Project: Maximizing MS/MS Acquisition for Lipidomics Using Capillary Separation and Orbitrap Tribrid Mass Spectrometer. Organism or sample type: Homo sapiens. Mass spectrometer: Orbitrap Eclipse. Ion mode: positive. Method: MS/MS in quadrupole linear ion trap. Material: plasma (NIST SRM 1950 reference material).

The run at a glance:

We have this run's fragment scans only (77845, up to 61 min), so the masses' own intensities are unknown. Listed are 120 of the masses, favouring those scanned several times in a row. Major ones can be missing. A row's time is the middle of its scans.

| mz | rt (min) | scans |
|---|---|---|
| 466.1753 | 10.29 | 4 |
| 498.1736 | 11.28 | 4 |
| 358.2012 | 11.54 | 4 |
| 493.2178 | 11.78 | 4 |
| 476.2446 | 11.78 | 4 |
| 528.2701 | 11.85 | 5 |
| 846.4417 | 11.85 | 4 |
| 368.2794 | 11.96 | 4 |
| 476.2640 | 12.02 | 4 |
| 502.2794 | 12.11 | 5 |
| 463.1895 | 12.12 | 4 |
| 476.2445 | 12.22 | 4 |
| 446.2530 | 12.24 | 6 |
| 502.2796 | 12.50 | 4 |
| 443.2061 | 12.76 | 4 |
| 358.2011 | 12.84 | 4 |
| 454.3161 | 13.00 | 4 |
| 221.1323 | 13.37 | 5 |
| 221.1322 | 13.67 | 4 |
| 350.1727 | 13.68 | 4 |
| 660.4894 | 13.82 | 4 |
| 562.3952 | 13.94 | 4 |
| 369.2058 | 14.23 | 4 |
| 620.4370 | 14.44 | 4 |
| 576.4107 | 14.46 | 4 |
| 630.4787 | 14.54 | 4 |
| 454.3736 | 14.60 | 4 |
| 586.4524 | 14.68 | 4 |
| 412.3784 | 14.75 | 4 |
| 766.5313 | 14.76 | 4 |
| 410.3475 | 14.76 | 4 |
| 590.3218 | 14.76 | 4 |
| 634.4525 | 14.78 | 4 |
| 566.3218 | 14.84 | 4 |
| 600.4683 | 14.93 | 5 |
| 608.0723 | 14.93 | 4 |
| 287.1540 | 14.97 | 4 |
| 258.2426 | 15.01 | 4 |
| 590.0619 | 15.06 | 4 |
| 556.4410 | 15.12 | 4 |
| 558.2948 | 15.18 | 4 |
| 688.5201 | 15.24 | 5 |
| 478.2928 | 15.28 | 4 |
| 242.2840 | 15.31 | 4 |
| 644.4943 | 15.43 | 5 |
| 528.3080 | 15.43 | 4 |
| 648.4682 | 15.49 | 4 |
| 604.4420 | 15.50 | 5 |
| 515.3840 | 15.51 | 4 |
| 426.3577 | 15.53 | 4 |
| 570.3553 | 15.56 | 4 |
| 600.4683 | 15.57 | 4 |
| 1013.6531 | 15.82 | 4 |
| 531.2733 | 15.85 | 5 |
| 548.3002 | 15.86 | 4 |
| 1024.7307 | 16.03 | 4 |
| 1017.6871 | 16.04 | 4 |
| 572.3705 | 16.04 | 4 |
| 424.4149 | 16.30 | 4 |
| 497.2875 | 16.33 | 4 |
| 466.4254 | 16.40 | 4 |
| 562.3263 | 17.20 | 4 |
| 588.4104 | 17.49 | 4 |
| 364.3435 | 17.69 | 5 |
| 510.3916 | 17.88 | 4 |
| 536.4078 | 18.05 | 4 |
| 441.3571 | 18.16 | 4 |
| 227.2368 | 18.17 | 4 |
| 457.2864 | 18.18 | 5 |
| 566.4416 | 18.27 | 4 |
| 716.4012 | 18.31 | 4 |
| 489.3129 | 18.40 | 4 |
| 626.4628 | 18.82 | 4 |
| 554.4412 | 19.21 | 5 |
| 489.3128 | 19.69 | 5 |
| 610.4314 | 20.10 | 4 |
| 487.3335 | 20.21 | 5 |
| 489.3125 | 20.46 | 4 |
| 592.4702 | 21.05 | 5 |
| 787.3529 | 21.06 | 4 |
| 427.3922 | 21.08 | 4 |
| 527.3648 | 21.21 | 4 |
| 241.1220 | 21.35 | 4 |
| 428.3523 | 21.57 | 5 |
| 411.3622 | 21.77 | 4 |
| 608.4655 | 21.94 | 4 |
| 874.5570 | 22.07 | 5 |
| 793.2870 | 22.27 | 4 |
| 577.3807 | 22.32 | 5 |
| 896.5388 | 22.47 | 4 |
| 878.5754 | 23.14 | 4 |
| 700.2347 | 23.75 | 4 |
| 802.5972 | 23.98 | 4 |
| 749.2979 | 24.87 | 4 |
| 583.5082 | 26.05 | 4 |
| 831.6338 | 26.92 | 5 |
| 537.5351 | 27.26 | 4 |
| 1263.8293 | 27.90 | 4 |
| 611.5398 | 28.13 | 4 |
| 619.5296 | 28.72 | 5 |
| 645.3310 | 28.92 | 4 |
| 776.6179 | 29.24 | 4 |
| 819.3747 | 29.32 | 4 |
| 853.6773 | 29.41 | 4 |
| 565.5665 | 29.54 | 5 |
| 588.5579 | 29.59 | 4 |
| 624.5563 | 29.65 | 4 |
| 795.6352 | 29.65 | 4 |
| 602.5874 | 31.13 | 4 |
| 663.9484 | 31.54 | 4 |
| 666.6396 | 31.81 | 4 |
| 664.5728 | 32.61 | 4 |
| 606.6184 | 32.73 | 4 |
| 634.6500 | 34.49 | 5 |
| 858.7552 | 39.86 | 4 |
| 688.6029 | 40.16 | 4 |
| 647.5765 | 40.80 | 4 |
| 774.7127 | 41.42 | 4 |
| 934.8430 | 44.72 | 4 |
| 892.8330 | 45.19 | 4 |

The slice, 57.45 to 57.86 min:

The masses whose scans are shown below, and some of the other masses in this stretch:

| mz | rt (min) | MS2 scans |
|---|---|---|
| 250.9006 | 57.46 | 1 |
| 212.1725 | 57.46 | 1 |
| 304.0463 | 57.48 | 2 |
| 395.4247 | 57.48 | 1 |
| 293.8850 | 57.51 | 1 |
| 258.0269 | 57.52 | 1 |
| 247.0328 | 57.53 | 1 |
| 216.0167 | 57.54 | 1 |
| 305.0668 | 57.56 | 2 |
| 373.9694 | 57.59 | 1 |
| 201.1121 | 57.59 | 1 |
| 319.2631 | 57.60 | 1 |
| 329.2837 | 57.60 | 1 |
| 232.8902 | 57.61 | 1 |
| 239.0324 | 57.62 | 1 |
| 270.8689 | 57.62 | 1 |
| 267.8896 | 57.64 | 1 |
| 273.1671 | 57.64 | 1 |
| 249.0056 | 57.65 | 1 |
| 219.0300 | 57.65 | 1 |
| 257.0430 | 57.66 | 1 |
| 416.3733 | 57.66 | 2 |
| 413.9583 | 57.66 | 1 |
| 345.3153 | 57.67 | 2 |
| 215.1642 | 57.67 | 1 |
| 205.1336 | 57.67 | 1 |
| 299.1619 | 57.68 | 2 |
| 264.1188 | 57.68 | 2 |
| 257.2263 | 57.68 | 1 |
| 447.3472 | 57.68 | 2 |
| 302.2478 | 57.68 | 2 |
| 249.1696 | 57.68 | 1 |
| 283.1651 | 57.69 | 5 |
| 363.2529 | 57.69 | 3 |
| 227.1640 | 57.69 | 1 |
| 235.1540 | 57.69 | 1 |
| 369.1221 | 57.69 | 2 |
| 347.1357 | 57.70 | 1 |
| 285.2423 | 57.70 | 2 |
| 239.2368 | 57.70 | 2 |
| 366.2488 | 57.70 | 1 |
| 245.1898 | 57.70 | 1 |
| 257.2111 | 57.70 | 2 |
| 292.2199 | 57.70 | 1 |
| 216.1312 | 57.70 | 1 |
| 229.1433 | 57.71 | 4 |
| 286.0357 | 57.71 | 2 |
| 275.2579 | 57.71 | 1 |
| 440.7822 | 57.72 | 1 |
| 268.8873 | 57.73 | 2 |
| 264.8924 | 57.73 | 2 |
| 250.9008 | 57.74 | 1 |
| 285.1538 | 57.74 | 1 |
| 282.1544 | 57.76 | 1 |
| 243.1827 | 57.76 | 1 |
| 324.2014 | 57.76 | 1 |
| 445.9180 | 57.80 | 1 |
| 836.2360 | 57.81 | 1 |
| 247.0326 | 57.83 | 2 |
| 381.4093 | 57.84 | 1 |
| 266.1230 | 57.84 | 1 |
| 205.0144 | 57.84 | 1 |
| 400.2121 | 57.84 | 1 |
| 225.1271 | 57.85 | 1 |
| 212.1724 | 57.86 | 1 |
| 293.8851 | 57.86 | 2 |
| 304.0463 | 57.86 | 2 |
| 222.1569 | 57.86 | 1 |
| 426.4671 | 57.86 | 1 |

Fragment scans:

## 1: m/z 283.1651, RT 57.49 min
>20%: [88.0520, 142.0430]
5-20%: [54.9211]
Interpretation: Best ion formula, uncertain: C14H23N2O4+. This scan alone may not settle the call. Much of the strong signal is not assigned to this ion.

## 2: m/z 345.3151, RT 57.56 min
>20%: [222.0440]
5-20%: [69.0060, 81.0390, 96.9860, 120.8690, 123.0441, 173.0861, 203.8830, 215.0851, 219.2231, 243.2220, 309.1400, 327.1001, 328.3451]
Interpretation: Unknown.

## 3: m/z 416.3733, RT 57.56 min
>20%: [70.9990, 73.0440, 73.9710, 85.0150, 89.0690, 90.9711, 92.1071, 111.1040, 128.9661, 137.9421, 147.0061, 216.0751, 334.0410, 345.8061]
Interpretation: Best ion formula, uncertain: C24H50NO4+. Much of the strong signal is not assigned to this ion.

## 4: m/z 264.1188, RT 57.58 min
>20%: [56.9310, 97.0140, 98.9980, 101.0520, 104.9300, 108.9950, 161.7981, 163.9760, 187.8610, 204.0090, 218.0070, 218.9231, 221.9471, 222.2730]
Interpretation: Unassigned.

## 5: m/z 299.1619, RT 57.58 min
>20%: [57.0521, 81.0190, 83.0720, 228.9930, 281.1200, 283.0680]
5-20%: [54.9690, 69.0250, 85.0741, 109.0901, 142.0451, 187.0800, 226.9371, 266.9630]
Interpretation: Best ion formula, uncertain: C17H24NaO3+. Another ion of the same compound would help confirm this.

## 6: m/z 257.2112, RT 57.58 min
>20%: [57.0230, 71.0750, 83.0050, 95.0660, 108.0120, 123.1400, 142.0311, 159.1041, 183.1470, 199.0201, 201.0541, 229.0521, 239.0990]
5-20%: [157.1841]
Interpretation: Best ion formula, uncertain: C15H29O3+. Another ion of the same compound would help confirm this. Much of the strong signal is not assigned to this ion.

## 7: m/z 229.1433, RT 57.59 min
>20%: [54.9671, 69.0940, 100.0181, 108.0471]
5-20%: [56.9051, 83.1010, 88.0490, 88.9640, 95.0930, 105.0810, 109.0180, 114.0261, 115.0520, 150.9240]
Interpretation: Best ion formula, uncertain: C12H21O4+. Another ion of the same compound would help confirm this. Much of the strong signal is not assigned to this ion.

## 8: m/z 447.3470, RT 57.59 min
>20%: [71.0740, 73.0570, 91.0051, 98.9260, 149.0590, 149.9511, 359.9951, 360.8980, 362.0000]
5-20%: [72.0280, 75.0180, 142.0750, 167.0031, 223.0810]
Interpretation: The ion is C28H47O4+. Much of the strong signal is not assigned to this ion.

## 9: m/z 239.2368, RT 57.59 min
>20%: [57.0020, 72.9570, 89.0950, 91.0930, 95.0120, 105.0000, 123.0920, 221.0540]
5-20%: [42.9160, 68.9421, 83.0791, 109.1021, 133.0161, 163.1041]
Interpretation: Best ion formula, uncertain: C16H31O+. Much of the strong signal is not assigned to this ion.

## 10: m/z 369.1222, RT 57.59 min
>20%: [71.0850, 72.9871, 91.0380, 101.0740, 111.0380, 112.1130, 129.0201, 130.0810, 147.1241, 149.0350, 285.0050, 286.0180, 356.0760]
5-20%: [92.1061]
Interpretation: Unknown.

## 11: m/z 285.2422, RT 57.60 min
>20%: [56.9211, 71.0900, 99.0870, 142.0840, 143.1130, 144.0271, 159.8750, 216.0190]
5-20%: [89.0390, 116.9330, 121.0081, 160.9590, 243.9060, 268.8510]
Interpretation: Best ion formula, uncertain: C17H33O3+. Much of the strong signal is not assigned to this ion.

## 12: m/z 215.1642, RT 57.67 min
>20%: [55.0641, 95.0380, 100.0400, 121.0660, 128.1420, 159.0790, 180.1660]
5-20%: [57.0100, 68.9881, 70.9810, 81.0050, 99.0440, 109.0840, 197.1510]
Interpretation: No annotation.

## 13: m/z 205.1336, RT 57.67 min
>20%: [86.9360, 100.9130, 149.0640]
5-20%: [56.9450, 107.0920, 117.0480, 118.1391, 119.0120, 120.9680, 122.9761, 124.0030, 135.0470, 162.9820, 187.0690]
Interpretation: Best ion formula, uncertain: C12H17N2O+. Much of the strong signal is not assigned to this ion.

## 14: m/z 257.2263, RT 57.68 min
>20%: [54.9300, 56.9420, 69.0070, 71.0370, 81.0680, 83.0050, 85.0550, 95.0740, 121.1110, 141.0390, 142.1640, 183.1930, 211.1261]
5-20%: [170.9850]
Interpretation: No confident match or formula.

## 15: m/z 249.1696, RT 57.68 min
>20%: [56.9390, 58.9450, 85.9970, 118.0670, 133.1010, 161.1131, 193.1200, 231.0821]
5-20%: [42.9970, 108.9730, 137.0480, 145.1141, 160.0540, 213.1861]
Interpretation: Not annotated.

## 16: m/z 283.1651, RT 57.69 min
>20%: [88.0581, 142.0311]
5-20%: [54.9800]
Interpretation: Best ion formula, uncertain: C14H23N2O4+. This scan alone may not settle the call. Much of the strong signal is not assigned to this ion.

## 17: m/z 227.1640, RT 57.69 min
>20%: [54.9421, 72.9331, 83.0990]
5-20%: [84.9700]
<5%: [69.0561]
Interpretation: The ion is C13H23O3+. This scan alone may not settle the call. Much of the strong signal is not assigned to this ion.

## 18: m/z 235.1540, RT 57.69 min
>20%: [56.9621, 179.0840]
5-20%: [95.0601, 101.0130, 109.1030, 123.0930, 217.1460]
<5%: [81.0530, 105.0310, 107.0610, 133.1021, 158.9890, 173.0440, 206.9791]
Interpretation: The ion is C11H23O5+. This scan alone may not settle the call.

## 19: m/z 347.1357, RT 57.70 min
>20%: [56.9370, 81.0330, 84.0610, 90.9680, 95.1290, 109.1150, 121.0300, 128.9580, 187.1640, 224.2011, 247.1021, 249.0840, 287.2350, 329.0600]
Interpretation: Unassigned.

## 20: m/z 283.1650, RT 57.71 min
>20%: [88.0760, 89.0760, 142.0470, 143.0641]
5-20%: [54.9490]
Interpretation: Best ion formula, uncertain: C14H23N2O4+. This scan alone may not settle the call. Much of the strong signal is not assigned to this ion.

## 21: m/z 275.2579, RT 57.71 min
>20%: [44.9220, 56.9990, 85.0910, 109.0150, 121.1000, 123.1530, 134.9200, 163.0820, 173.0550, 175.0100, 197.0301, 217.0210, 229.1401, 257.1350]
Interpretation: Unassigned.

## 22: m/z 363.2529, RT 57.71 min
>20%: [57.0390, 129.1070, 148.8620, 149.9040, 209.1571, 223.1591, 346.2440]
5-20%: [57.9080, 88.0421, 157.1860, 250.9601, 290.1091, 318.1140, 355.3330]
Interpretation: Best ion formula, uncertain: C22H35O4+. Much of the strong signal is not assigned to this ion.

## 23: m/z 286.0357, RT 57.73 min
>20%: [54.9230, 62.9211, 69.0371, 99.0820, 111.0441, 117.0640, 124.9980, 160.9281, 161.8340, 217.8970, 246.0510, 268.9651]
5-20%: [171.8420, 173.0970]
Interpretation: Not annotated.

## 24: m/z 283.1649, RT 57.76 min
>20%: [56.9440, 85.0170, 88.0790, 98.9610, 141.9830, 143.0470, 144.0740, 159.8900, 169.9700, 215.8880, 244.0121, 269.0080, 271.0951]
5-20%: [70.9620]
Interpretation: Best ion formula, uncertain: C14H23N2O4+. This scan alone may not settle the call. Much of the strong signal is not assigned to this ion.

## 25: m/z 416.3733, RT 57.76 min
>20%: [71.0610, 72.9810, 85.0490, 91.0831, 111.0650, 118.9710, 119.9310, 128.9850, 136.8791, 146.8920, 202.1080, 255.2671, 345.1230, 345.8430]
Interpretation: Best ion formula, uncertain: C24H50NO4+. Much of the strong signal is not assigned to this ion.

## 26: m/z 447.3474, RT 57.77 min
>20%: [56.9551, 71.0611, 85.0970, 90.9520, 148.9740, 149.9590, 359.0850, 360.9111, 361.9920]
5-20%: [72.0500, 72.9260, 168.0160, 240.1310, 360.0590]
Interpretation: Best ion formula, uncertain: C28H47O4+. Much of the strong signal is not assigned to this ion.

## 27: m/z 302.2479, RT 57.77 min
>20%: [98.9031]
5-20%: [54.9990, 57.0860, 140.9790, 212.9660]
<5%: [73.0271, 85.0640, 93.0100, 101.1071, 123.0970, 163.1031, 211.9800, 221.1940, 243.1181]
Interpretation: Best ion formula, uncertain: C20H32NO+. Much of the strong signal is not assigned to this ion.

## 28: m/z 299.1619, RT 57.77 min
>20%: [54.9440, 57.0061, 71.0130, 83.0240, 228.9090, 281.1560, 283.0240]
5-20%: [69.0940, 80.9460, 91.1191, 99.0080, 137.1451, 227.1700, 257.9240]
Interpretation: Unassigned.

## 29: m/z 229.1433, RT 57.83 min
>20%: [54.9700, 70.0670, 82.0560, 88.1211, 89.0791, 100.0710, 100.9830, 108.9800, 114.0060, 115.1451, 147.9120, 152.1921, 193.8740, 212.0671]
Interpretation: Unknown.

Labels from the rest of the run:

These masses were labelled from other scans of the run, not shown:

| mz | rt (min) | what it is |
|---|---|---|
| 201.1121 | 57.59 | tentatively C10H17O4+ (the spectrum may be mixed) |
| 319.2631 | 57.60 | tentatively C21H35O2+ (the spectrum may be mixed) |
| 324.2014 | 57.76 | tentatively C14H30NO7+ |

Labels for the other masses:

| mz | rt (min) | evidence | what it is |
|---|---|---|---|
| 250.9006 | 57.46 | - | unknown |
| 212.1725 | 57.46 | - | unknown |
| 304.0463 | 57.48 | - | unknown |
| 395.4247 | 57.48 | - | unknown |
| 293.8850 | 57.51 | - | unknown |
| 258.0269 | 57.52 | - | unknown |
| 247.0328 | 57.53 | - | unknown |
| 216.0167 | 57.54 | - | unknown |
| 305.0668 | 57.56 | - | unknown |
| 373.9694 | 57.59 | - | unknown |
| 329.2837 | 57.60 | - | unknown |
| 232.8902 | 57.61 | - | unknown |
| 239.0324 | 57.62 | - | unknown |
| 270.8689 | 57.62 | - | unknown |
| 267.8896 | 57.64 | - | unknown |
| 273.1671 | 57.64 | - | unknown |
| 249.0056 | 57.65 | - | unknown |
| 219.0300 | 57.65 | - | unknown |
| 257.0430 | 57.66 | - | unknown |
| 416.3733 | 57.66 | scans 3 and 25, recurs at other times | tentatively C24H50NO4+ (the spectrum may be mixed) (perhaps background, or a peak's tail) |
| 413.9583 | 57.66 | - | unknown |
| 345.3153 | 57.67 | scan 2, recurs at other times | unknown (perhaps background, or a peak's tail) |
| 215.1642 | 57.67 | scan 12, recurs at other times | unknown (perhaps background, or a peak's tail) |
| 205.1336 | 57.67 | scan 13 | tentatively C12H17N2O+ (the spectrum may be mixed) |
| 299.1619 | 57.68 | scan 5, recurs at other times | tentatively C17H24NaO3+ (perhaps background, or a peak's tail) |
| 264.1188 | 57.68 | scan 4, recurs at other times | unknown (perhaps background, or a peak's tail) |
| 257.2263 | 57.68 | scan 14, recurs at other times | unknown (perhaps background, or a peak's tail) |
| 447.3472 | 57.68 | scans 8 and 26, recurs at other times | probably C28H47O4+ (the spectrum may be mixed) (perhaps background, or a peak's tail) |
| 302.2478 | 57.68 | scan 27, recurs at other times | tentatively C20H32NO+ (the spectrum may be mixed) (perhaps background, or a peak's tail) |
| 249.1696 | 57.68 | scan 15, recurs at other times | unknown (perhaps background, or a peak's tail) |
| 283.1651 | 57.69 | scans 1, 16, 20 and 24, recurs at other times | tentatively C14H23N2O4+ (the spectrum may be mixed) (perhaps background, or a peak's tail) |
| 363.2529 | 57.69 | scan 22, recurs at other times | tentatively C22H35O4+ (the spectrum may be mixed) (perhaps background, or a peak's tail) |
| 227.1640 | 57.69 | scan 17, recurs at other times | probably C13H23O3+ (the spectrum may be mixed) (perhaps background, or a peak's tail) |
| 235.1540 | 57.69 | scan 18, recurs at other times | probably C11H23O5+ (perhaps background, or a peak's tail) |
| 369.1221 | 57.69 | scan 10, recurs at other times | unknown (perhaps background, or a peak's tail) |
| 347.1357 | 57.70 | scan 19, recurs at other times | unknown (perhaps background, or a peak's tail) |
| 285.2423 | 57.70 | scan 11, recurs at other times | tentatively C17H33O3+ (the spectrum may be mixed) (perhaps background, or a peak's tail) |
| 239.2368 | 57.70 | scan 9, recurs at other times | tentatively C16H31O+ (the spectrum may be mixed) (perhaps background, or a peak's tail) |
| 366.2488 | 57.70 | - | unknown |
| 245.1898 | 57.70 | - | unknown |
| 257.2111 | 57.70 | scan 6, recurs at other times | tentatively C15H29O3+ (the spectrum may be mixed) (perhaps background, or a peak's tail) |
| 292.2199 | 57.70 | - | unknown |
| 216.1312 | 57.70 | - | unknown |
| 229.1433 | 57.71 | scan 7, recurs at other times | tentatively C12H21O4+ (the spectrum may be mixed) (perhaps background, or a peak's tail) |
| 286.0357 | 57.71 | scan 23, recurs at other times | unknown (perhaps background, or a peak's tail) |
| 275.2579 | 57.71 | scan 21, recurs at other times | unknown (perhaps background, or a peak's tail) |
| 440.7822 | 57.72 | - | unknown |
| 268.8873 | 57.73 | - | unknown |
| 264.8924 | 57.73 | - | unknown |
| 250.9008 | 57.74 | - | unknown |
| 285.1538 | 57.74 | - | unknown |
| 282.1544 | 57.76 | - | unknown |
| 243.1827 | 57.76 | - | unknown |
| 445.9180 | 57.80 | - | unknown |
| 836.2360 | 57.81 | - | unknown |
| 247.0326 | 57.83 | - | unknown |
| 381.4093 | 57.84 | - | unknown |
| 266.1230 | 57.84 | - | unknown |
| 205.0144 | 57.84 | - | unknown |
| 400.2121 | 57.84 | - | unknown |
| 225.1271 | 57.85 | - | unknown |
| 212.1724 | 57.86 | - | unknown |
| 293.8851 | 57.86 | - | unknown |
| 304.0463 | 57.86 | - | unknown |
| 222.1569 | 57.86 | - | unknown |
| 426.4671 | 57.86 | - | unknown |